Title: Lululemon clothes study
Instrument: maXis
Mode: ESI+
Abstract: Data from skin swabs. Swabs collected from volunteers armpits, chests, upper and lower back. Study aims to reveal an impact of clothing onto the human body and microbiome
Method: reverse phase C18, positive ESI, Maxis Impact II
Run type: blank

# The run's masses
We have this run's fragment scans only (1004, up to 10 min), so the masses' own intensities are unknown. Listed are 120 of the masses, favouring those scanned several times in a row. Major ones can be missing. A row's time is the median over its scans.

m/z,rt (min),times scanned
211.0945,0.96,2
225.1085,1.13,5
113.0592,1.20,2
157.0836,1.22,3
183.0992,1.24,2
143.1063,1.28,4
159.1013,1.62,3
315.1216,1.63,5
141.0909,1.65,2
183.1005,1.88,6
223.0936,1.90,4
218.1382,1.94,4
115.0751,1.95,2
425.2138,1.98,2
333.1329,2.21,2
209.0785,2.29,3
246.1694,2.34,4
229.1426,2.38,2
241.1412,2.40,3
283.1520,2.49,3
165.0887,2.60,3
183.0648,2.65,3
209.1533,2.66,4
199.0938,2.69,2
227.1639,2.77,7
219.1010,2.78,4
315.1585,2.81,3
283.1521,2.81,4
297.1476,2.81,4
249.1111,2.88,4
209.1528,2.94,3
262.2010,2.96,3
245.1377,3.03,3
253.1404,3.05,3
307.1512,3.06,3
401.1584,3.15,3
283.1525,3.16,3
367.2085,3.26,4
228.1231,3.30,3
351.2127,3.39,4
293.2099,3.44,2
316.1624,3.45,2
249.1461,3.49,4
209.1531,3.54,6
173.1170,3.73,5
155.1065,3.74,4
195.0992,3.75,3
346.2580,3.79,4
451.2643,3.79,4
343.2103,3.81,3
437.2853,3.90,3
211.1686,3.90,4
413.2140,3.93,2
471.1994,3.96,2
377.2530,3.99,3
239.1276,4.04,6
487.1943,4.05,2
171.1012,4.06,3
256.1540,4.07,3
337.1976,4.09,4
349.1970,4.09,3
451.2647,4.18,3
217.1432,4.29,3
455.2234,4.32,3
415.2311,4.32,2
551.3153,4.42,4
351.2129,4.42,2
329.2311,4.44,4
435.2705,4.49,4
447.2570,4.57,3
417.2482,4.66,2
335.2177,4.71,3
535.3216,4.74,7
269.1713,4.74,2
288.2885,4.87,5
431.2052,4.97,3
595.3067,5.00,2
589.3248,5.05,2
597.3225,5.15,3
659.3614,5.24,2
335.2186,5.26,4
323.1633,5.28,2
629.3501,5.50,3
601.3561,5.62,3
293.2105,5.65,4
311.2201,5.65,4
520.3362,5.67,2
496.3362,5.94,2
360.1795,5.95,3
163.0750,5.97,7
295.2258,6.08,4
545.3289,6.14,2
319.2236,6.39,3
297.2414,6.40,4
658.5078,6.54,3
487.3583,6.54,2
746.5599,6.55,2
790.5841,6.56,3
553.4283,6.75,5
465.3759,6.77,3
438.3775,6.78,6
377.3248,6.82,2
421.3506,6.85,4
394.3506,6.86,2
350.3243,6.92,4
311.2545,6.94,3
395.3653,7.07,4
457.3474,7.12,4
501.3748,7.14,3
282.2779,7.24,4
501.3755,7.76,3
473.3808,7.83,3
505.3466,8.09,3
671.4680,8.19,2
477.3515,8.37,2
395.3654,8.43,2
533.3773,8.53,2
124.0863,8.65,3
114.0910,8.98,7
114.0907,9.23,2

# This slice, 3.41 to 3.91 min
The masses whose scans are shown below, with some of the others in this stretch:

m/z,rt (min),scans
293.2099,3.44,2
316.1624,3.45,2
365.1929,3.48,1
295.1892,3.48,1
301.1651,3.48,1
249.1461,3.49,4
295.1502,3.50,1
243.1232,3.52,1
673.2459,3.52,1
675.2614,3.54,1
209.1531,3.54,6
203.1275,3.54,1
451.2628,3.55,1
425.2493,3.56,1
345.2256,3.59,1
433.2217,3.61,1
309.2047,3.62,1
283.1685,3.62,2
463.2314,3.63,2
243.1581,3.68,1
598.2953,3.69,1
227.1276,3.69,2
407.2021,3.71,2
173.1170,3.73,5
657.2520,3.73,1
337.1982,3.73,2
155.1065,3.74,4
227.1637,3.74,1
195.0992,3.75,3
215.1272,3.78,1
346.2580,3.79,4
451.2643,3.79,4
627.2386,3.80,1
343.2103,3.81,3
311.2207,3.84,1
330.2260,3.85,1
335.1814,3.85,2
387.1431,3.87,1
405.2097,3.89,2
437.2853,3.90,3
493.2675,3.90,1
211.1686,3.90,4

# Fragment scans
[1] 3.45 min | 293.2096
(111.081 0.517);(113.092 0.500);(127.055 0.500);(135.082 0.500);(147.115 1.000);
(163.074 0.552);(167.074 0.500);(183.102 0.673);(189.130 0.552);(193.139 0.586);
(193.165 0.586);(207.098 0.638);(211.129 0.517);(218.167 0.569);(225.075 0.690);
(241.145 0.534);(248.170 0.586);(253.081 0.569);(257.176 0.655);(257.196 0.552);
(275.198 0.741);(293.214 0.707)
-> Mass differences fit H2O to 275.198. Best ion formula, uncertain: C18H29O3+. A better scan would help confirm this. Some main peaks are unassigned, so the spectrum may be mixed.

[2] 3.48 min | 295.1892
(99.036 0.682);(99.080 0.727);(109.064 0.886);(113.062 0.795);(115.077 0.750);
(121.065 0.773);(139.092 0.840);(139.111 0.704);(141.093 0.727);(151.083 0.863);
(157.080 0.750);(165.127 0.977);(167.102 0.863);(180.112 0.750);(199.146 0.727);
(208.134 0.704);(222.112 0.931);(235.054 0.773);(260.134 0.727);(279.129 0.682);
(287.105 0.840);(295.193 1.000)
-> Best ion formula, uncertain: C17H27O4+. A better scan would help confirm this.

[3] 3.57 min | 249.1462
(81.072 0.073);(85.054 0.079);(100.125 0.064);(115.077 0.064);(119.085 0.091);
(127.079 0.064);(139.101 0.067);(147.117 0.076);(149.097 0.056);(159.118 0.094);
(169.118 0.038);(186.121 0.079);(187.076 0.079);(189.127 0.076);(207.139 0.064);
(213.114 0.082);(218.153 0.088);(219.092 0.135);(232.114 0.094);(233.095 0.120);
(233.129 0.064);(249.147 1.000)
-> Mass differences fit C2H4O2 to 189.127. Best ion formula, uncertain: C13H22NaO3+. Another ion of the same compound would help confirm this.

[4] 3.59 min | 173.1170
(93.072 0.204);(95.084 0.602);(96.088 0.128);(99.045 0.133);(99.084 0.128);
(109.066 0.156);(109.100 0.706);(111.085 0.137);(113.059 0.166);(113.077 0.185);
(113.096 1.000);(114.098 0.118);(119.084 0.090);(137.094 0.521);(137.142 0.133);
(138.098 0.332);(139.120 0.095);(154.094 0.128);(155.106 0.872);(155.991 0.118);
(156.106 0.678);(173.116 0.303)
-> Mass differences fit H2O to 155.106, C2H4O2 to 113.096, CH2O2 + H2O to 109.100. Assigned product ions: 155.106 C9H15O2+, 113.096 C7H13O+, 109.100 C8H13+. C9H17O3+; most likely C9H16O3 as [M+H]+. No structure assigned.

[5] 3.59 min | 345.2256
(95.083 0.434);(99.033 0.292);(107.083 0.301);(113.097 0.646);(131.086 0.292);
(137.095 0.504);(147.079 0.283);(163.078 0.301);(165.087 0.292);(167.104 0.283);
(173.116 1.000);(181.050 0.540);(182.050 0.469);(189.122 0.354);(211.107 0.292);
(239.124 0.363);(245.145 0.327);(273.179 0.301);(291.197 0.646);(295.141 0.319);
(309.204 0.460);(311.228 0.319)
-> The ion at 173.116 would be the monomer if this is a proton-bound dimer. Mass differences fit 2 H2O to 309.204, 3 H2O to 291.197. Formula: undetermined. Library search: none.

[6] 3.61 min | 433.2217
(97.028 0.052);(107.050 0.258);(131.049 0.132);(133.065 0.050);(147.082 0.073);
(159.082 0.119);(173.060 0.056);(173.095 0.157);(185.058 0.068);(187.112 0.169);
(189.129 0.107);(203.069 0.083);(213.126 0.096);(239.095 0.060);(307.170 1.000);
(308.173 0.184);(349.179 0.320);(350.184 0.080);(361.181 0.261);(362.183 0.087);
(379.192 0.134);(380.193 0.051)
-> Fragment formulas: 349.179 C23H25O3+, 307.170 C21H23O2+. C24H33O7+; most likely C24H32O7 as [M+H]+. No structure assigned.

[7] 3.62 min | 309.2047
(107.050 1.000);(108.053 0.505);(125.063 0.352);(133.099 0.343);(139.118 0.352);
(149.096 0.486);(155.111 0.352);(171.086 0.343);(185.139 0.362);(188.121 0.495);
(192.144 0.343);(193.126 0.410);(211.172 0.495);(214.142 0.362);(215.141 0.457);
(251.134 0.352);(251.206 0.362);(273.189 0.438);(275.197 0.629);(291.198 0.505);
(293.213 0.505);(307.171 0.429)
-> Best ion formula, uncertain: C18H29O4+. A better scan would help confirm this. Some main peaks are unassigned, so the spectrum may be mixed.

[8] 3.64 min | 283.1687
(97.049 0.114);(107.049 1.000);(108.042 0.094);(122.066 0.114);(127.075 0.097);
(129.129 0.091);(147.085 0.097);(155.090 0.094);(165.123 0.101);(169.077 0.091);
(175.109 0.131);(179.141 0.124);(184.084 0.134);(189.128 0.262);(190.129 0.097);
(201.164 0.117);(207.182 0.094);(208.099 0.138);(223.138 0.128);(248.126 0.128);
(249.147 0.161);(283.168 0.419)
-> Assigned ions: 201.164 C15H21+, 189.128 C13H17O+, 129.129 C8H17O+, 127.075 C7H11O2+, 107.049 C7H7O+. Best ion formula, uncertain: C19H23O2+.

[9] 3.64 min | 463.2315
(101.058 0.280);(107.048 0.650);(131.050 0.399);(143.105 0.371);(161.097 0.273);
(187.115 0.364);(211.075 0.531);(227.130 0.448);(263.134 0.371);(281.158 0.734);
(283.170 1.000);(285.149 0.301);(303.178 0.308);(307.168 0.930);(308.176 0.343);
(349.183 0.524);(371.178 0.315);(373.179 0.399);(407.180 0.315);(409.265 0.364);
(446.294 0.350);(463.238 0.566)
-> Mass differences fit C6H12O6 to 283.170. [M+H]+ of C25H34O8; a weak lead is OCC1OC(OC(CCCCc2ccc(O)cc2)CCc2ccc(O)cc2)C(O)C(O)C1O or something close to it. A better scan would help confirm this.
Possible structures for C25H34O8 [M+H]+ (probability): OCC1OC(OC(CCCCc2ccc(O)cc2)CCc2ccc(O)cc2)C(O)C(O)C1O 0.22 | something else 0.78

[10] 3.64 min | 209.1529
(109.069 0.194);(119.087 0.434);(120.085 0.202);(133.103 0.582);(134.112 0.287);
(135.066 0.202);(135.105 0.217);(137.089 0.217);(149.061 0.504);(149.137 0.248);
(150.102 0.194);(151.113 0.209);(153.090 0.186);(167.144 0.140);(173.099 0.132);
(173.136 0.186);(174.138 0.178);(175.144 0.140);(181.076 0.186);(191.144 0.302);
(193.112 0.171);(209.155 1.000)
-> Mass differences fit H2O to 191.144, C2H2O to 167.144, C4H8 to 153.090. Assigned ions: 191.144 C13H19O+, 151.113 C10H15O+, 133.103 C10H13+, 119.087 C9H11+. C13H21O2+; most likely C13H20O2 as [M+H]+. No structure assigned.

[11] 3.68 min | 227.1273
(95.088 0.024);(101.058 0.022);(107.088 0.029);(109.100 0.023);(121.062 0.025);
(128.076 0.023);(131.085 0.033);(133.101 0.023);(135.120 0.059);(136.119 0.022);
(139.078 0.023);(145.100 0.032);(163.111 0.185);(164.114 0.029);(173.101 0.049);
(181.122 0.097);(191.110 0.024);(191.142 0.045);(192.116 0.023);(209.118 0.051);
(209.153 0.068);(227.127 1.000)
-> The ion is C12H19O4+.

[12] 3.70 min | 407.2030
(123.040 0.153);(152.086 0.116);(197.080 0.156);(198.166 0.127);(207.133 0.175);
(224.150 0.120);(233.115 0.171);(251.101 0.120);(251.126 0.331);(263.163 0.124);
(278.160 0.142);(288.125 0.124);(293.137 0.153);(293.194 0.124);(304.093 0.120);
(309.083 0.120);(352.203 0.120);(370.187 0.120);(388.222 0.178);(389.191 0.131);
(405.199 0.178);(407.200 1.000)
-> Mass differences fit H2O to 389.191. Best ion formula, uncertain: C20H32NaO7+. The call may need more than this one scan.

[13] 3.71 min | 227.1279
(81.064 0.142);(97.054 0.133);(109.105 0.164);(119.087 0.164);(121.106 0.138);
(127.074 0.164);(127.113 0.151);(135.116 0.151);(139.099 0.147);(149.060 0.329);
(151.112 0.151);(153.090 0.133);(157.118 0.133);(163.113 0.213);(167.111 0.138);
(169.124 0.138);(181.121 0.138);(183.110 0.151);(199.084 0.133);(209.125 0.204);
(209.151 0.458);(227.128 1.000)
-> Mass differences fit CH2O2 + H2O to 163.113. Assigned product ions: 163.113 C11H15O+, 149.060 C9H9O2+, 127.074 C7H11O2+, 119.087 C9H11+. Best ion formula, uncertain: C12H19O4+.

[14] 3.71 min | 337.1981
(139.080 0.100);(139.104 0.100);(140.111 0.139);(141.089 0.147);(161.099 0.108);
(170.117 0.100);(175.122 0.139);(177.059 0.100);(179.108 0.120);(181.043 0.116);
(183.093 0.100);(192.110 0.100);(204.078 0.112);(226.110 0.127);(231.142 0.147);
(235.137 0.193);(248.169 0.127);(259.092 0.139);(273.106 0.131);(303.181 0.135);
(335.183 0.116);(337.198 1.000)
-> Best ion formula, uncertain: C17H30NaO5+. Another ion of the same compound would help confirm this.

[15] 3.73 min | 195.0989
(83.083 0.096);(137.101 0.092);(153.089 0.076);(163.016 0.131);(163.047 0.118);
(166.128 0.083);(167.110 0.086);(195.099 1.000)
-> Comes out with scan 4, and the two masses fit one molecule, C9H16O3, as [M+H]+ there and [M+Na]+ here. So this ion is probably C9H16NaO3+.

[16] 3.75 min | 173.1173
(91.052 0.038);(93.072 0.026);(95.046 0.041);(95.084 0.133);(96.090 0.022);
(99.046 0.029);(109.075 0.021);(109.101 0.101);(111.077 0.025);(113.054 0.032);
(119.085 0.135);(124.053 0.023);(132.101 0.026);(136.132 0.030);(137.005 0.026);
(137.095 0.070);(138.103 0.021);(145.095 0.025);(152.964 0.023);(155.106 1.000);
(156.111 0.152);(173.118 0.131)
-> Fragment formulas: 155.106 C9H15O2+, 119.085 C9H11+, 95.084 C7H11+. C9H17O3+; most likely C9H16O3 as [M+H]+. No structure assigned.
Possible structures for C9H16O3 [M+H]+ (probability): 4-oxononanoic acid, CCCCCC(=O)CCC(=O)O 0.20 | 6-(2-hydroxybutyl)oxan-2-one, CCC(O)CC1CCCC(=O)O1 0.06 | something else 0.74

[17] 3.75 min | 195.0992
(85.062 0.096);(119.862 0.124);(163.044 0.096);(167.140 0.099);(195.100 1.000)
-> Appears at about the same time as scan 4, and together they fit one molecule, C9H16O3, as [M+H]+ there and [M+Na]+ here. That would make the ion C9H16NaO3+.

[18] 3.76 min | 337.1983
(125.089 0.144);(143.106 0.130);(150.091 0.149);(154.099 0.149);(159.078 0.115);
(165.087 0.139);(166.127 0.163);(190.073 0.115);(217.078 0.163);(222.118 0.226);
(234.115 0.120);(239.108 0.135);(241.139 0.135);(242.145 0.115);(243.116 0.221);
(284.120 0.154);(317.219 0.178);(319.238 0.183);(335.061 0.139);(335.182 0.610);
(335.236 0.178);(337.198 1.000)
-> Best ion formula, uncertain: C17H30NaO5+. Another ion of the same compound would help confirm this.

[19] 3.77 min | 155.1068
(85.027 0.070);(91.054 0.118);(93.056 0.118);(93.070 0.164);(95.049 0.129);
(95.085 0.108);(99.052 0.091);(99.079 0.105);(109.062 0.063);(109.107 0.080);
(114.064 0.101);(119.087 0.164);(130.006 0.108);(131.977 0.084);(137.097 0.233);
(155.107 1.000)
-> Comes out with scan 4, and the two masses fit one molecule, C9H16O3, as [M+H]+ there and [M+H-H2O]+ here. So this ion is probably C9H15O2+.
Possible structures for C9H14O2 [M+H]+ (probability): Octahydrocoumarin, trans-(-)-, O=C1CCC2CCCCC2O1 0.26 | 3-methyl-2-oxabicyclo[3.3.1]nonan-7-one, CC1CC2CC(=O)CC(C2)O1 0.11 | CC1CC2CC(CCC2=O)O1 (in silico) 0.03 | something else 0.60

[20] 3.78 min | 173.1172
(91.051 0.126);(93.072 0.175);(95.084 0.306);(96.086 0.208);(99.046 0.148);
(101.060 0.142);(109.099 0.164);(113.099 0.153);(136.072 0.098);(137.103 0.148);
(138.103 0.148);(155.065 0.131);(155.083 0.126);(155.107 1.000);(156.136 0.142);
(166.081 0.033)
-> Mass differences fit H2O to 155.107. C9H17O3+; most likely C9H16O3 as [M+H]+. No structure assigned.

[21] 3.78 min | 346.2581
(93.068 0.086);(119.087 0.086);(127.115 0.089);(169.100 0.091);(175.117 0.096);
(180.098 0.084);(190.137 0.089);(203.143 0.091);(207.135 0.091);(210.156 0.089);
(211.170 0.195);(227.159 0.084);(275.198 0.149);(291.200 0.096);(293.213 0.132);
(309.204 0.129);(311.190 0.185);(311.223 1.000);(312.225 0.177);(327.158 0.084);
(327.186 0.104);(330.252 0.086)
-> Mass differences fit H2O + NH3 to 311.223. Best ion formula, uncertain: C18H36NO5+. A better scan would help confirm this.
Possible structures for C18H32O5 [M+NH4]+ (probability): CCCCCC1CCCCCC(O)CC(O)C(O)C=CC(=O)O1 0.14 | something else 0.86

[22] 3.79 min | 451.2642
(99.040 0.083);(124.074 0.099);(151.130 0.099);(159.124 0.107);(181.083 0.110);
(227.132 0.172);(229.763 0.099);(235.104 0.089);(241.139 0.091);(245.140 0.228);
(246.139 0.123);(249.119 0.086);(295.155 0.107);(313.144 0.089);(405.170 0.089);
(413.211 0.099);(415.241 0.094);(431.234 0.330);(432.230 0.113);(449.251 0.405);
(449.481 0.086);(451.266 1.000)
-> Mass differences fit 2 H2O to 415.241. Formula: undetermined. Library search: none.

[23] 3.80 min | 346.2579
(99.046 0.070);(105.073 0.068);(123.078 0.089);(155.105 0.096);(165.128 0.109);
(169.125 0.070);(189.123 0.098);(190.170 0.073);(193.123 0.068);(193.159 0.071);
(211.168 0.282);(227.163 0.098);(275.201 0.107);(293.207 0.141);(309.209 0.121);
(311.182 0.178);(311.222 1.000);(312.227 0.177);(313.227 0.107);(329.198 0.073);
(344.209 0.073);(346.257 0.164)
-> Mass differences fit H2O + NH3 to 311.222. Best ion formula, uncertain: C18H36NO5+. A better scan would help confirm this.
Possible structures for C18H32O5 [M+NH4]+ (probability): CCCCCC1CCCCCC(O)CC(O)C(O)C=CC(=O)O1 0.14 | something else 0.86

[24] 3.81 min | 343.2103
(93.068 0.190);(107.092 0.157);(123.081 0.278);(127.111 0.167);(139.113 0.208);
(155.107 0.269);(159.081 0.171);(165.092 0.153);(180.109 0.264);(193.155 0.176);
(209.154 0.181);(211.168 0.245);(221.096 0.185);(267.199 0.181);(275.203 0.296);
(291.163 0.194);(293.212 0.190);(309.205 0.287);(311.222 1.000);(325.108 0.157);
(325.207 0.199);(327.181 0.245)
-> Mass differences fit C5H8O4 to 211.168. By mass alone: 139.113 C9H15O+. Formula: undetermined. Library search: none.

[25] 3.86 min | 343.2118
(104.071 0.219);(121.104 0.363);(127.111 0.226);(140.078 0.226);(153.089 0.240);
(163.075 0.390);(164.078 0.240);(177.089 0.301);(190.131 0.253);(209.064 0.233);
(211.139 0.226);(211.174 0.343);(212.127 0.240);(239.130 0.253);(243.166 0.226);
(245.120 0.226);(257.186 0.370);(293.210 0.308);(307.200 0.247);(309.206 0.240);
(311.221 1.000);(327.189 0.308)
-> Best ion formula, uncertain: C18H31O6+. The call may need more than this one scan. Some main peaks are unassigned, so the spectrum may be mixed.

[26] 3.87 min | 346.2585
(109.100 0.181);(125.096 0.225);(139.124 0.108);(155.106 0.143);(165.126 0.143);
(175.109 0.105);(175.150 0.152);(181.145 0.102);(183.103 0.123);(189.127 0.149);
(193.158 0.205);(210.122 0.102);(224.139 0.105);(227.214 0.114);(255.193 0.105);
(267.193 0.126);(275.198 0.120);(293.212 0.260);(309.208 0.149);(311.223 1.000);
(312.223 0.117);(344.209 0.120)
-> Mass differences fit H2O + NH3 to 311.223, C3H9NO2 to 255.193. Assigned ions: 311.223 C18H31O4+, 293.212 C18H29O3+. Best ion formula, uncertain: C18H36NO5+.

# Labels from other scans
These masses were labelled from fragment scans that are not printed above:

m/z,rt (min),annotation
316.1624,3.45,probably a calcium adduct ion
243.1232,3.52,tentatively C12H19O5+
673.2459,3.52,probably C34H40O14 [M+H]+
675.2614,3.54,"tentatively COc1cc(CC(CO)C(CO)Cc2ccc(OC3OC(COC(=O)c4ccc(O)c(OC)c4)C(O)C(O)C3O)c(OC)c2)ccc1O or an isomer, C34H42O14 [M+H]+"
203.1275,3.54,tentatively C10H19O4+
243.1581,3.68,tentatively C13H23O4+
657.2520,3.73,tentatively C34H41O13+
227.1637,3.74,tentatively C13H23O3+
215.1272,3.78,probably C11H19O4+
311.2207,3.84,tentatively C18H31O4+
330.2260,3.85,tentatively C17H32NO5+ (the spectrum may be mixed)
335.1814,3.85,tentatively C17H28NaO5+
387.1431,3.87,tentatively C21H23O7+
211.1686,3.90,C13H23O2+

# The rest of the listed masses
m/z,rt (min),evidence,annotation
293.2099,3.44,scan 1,tentatively C18H29O3+ (the spectrum may be mixed)
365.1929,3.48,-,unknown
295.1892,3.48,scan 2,tentatively C17H27O4+
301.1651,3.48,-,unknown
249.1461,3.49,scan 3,tentatively C13H22NaO3+
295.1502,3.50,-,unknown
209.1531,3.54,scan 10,probably C13H20O2 [M+H]+
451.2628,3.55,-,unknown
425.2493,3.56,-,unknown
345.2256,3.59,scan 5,unknown
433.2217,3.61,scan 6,probably C24H32O7 [M+H]+
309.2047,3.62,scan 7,tentatively C18H29O4+ (the spectrum may be mixed)
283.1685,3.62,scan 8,tentatively C19H23O2+
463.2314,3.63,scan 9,"tentatively OCC1OC(OC(CCCCc2ccc(O)cc2)CCc2ccc(O)cc2)C(O)C(O)C1O or an isomer, C25H34O8 [M+H]+"
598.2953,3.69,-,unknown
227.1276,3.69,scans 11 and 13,C12H19O4+
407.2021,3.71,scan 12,tentatively C20H32NaO7+
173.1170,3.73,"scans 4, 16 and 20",probably C9H16O3 [M+H]+
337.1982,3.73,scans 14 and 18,tentatively C17H30NaO5+
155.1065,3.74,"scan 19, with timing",probably [M+H-H2O]+ of the molecule that gives 173.1170 (C9H16O3)
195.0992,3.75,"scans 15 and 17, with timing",probably [M+Na]+ of the molecule that gives 173.1170 (C9H16O3)
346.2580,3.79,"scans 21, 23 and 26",tentatively C18H36NO5+
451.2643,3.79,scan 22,unknown
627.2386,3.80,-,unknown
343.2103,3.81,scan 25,tentatively C18H31O6+ (the spectrum may be mixed)
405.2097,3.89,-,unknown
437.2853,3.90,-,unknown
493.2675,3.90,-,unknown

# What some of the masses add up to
- At 3.73 min, 3 masses probably come from one molecule, C9H16O3: 173.1170 [M+H]+, 195.0992 [M+Na]+ and 155.1065 [M+H-H2O]+.